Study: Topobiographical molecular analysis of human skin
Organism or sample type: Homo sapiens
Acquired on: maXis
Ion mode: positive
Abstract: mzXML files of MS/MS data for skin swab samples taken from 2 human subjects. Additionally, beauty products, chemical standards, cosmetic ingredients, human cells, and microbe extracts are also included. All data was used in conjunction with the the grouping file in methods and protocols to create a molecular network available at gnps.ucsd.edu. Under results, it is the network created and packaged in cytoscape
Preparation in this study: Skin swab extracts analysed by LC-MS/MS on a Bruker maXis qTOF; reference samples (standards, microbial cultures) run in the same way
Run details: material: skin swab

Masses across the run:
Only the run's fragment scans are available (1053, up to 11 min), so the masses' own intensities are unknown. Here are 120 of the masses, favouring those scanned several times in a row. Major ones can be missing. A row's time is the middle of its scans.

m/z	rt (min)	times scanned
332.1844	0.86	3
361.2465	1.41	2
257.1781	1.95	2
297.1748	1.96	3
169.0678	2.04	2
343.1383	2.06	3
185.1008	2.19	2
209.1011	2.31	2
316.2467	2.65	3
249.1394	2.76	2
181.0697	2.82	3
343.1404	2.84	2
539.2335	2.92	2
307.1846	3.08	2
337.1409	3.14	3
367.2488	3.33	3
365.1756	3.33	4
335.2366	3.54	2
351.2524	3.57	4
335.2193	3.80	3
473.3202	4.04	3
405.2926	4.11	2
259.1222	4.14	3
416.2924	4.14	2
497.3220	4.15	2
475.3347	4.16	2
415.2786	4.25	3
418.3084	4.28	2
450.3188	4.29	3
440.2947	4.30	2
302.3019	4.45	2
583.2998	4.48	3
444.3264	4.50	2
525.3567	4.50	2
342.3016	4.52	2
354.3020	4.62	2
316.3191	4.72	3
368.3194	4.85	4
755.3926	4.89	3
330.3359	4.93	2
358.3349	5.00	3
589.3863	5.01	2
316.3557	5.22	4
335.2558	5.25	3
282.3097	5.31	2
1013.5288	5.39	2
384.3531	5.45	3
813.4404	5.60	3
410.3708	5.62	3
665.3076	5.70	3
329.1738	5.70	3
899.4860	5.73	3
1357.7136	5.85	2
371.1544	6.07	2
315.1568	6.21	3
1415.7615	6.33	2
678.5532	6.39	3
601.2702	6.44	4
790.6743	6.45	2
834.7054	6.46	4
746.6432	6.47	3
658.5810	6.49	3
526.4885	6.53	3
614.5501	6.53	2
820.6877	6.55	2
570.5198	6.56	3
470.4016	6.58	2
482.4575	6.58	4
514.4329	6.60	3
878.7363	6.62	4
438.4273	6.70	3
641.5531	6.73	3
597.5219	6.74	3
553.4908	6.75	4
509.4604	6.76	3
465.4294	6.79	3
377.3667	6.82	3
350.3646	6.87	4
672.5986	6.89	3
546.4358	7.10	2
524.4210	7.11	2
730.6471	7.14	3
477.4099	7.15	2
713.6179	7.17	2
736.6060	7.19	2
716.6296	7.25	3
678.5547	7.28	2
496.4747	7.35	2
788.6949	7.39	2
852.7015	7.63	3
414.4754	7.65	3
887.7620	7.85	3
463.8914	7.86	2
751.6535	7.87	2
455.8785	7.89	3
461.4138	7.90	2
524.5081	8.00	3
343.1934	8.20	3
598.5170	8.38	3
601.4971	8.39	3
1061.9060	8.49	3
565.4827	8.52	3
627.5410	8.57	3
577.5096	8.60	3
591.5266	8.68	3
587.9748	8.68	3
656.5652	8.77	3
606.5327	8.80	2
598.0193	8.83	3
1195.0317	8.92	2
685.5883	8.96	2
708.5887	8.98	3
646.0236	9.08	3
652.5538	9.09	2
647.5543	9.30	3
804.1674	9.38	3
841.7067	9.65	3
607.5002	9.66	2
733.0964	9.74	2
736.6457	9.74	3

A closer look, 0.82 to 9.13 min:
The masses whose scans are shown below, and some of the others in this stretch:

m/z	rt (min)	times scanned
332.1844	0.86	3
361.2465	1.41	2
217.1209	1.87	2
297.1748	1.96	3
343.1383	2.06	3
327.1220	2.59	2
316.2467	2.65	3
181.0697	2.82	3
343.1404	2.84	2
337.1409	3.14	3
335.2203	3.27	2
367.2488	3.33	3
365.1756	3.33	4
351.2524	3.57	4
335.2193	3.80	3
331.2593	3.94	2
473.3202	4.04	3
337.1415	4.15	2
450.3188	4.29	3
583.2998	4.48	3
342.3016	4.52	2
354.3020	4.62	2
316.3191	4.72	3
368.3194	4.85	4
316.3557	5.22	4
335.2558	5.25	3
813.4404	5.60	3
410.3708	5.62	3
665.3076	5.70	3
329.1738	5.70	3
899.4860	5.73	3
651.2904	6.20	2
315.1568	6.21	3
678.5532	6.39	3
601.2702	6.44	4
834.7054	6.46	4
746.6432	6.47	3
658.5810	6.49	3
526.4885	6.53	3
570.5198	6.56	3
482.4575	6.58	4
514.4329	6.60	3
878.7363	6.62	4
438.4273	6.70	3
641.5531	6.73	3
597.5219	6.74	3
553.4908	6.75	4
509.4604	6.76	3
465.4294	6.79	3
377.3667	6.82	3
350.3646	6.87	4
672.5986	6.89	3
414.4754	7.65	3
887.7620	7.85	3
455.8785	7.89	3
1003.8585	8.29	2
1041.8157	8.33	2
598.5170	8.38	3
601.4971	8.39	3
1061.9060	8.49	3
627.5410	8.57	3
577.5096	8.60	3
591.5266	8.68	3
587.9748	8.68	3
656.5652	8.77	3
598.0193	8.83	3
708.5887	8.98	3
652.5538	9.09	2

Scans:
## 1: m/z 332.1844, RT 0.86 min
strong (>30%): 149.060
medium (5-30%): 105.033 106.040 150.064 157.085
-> Best ion formula, uncertain: C19H26NO4+. This scan alone may not settle the call.
Peaks: m/z 157.085 C8H13O3+; m/z 149.060 C9H9O2+; m/z 105.033 C7H5O+

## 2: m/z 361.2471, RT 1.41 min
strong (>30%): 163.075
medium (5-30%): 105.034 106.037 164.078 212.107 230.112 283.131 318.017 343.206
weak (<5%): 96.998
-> Best ion formula, uncertain: C21H33N2O3+.
Peaks: m/z 163.075 C10H11O2+; m/z 105.034 C7H5O+

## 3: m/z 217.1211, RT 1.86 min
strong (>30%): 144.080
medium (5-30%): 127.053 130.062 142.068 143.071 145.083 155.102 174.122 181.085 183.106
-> Best ion formula, uncertain: C14H17O2+. May be an in-source fragment. Some main peaks are unassigned, so the spectrum may be mixed.

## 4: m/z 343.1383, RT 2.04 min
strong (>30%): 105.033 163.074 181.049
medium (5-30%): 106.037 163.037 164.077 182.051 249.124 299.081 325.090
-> Best ion formula, uncertain: C16H23O8+. This ion alone may not settle the call.
Peaks: m/z 181.049 C9H9O4+; m/z 163.074 C10H11O2+; m/z 163.037 C9H7O3+; m/z 105.033 C7H5O+

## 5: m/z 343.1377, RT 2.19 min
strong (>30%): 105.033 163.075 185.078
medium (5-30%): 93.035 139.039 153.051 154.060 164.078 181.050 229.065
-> Best ion formula, uncertain: C16H23O8+. This ion alone may not settle the call.
Peaks: m/z 185.078 C9H13O4+; m/z 181.050 C9H9O4+; m/z 163.075 C10H11O2+; m/z 139.039 C7H7O3+; m/z 105.033 C7H5O+; m/z 93.035 C6H5O+

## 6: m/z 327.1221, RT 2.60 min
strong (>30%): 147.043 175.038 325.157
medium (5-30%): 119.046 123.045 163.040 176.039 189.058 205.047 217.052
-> Best ion formula, uncertain: C19H19O5+.
Peaks: m/z 205.047 C11H9O4+; m/z 175.038 C10H7O3+; m/z 163.040 C9H7O3+; m/z 147.043 C9H7O2+; m/z 123.045 C7H7O2+

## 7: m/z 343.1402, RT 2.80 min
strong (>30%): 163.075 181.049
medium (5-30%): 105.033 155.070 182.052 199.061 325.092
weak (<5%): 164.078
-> Best ion formula, uncertain: C17H19N4O4+. This scan alone may not settle the call.
Peaks: m/z 199.061 C10H7N4O+; m/z 163.075 C10H11O2+; m/z 155.070 C8H11O3+; m/z 105.033 C7H5O+

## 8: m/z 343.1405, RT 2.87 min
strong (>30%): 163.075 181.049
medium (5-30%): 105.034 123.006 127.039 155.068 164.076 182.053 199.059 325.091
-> Best ion formula, uncertain: C17H19N4O4+. This scan alone may not settle the call.
Peaks: m/z 199.059 C10H7N4O+; m/z 163.075 C10H11O2+; m/z 155.068 C8H11O3+; m/z 127.039 C6H7O3+; m/z 105.034 C7H5O+

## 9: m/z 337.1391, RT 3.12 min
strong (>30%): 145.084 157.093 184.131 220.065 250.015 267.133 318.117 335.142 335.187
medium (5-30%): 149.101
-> Best ion formula, uncertain: C19H22NaO4+. This ion alone may not settle the call.

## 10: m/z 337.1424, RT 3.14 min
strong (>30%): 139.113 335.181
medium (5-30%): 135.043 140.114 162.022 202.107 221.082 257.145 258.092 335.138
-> Best ion formula, uncertain: C19H22NaO4+. This ion alone may not settle the call.

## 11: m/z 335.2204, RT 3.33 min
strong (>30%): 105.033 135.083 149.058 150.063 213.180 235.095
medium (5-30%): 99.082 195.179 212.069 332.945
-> Best ion formula, uncertain: C18H32NaO4+. This ion alone may not settle the call.

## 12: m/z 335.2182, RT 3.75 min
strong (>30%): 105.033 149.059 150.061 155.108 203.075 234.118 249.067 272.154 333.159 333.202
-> Best ion formula, uncertain: C20H31O4+. This scan alone may not settle the call. Some main peaks are unassigned, so the spectrum may be mixed.

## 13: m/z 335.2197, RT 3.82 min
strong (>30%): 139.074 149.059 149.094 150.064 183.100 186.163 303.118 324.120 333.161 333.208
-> Best ion formula, uncertain: C20H31O4+. This scan alone may not settle the call. Some main peaks are unassigned, so the spectrum may be mixed.

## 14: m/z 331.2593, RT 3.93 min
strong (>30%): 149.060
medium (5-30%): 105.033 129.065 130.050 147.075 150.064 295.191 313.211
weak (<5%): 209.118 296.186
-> Best ion formula, uncertain: C20H36NaO2+. This ion alone may not settle the call.

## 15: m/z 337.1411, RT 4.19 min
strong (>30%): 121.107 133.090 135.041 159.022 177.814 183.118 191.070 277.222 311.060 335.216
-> Best ion formula, uncertain: C19H22NaO4+. This ion alone may not settle the call.

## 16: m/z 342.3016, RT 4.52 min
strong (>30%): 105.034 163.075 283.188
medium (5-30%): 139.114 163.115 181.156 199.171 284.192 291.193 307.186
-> Best ion formula, uncertain: C20H40NO3+.

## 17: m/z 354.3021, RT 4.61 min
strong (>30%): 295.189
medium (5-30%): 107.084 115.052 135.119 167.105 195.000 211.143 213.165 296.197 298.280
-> Best ion formula, uncertain: C21H40NO3+.

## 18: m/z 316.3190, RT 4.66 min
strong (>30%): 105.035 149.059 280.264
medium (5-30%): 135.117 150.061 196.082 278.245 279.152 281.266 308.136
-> Best ion formula, uncertain: C19H42NO2+. This scan alone may not settle the call.

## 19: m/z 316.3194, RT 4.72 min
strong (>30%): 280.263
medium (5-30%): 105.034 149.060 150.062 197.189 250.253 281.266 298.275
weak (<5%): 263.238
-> Best ion formula, uncertain: C19H42NO2+. This scan alone may not settle the call. Some main peaks are unassigned, so the spectrum may be mixed.

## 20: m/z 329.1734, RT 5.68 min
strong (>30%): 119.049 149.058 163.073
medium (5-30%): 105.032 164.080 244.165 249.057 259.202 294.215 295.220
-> Best ion formula, uncertain: C20H25O4+. This scan alone may not settle the call.
Peaks: m/z 163.073 C10H11O2+; m/z 149.058 C9H9O2+; m/z 119.049 C8H7O+; m/z 105.032 C7H5O+

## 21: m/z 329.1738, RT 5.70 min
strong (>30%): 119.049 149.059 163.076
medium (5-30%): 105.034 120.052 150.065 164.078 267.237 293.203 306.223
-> Best ion formula, uncertain: C20H25O4+. This scan alone may not settle the call.
Peaks: m/z 163.076 C10H11O2+; m/z 149.059 C9H9O2+; m/z 119.049 C8H7O+; m/z 105.034 C7H5O+

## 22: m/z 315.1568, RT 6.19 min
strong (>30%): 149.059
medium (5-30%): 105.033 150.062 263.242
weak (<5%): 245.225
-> Best ion formula, uncertain: C17H24NaO4+.
Peaks: m/z 149.059 C9H9O2+; m/z 105.033 C7H5O+
Possible structures for C17H24O4 [M+Na]+ (probability): 2-octanoyloxyethyl benzoate, CCCCCCCC(=O)OCCOC(=O)c1ccccc1 19%; 2-(2-ethylhexanoyloxy)ethyl benzoate, CCCCC(CC)C(=O)OCCOC(=O)c1ccccc1 5%; not listed 76%

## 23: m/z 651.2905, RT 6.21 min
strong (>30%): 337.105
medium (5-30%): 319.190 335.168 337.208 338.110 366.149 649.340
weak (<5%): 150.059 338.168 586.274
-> Best ion formula, uncertain: C38H44NaO8+. This ion alone may not settle the call.
Peaks: m/z 337.208 C21H30NaO2+; m/z 319.190 C19H27O4+

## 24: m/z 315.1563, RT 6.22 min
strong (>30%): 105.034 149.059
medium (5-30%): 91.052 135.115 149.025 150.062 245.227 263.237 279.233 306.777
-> Best ion formula, uncertain: C19H23O4+. This scan alone may not settle the call.
Peaks: m/z 149.059 C9H9O2+; m/z 135.115 C10H15+; m/z 105.034 C7H5O+; m/z 91.052 C7H7+

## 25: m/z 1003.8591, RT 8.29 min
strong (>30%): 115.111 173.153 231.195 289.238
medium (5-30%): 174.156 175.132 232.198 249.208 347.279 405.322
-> Best ion formula, uncertain: C66H115O6+. This ion alone may not settle the call.
Peaks: m/z 405.322 C22H45O6+; m/z 347.279 C19H39O5+; m/z 289.238 C16H33O4+; m/z 231.195 C13H27O3+; m/z 175.132 C9H19O3+; m/z 173.153 C10H21O2+; m/z 115.111 C7H15O+

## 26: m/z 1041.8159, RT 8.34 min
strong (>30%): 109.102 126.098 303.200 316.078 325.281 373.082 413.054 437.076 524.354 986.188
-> Best ion formula, uncertain: C66H114KO6+. This ion alone may not settle the call.

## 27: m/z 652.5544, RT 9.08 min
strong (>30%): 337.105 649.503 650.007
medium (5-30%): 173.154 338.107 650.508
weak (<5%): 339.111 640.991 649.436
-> Best ion formula, uncertain: C39H74NO6+. This ion alone may not settle the call.

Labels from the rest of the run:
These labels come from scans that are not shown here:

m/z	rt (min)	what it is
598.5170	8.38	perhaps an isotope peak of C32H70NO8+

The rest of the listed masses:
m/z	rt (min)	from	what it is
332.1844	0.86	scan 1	tentatively C19H26NO4+
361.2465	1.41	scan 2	tentatively C21H33N2O3+
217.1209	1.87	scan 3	tentatively C14H17O2+ (the spectrum may be mixed)
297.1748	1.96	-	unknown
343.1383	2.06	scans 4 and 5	tentatively C16H23O8+
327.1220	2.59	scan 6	tentatively C19H19O5+
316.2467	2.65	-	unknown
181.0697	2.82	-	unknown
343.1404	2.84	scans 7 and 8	tentatively C17H19N4O4+
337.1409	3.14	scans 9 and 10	tentatively C19H22NaO4+
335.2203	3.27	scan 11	tentatively C18H32NaO4+
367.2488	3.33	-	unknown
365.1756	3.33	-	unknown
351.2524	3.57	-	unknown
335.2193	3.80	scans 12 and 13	tentatively C20H31O4+ (the spectrum may be mixed)
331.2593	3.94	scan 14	tentatively C20H36NaO2+
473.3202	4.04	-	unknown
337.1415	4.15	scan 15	tentatively C19H22NaO4+
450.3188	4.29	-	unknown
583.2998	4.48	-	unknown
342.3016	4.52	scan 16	tentatively C20H40NO3+
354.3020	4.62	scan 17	tentatively C21H40NO3+
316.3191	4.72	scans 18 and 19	tentatively C19H42NO2+
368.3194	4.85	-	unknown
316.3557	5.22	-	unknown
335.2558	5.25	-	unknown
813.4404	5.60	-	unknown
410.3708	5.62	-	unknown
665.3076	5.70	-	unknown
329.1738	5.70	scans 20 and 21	tentatively C20H25O4+
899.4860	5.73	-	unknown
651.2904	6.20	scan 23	tentatively C38H44NaO8+
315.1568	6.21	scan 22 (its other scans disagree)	tentatively C17H24NaO4+
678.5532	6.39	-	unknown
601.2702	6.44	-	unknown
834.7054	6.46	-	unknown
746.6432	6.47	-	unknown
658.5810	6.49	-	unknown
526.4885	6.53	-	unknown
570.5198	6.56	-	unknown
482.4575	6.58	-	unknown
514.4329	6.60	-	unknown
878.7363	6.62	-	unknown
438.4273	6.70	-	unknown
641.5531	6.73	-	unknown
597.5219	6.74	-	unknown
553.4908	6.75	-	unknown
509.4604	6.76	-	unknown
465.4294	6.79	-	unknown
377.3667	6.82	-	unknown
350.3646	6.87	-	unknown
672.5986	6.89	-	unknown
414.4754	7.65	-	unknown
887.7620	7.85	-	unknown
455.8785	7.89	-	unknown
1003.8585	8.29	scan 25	tentatively C66H115O6+
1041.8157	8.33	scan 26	tentatively C66H114KO6+
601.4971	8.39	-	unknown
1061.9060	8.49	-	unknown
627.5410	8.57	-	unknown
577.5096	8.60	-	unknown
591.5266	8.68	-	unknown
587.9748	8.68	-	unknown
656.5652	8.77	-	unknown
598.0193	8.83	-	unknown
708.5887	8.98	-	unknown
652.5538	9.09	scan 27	tentatively C39H74NO6+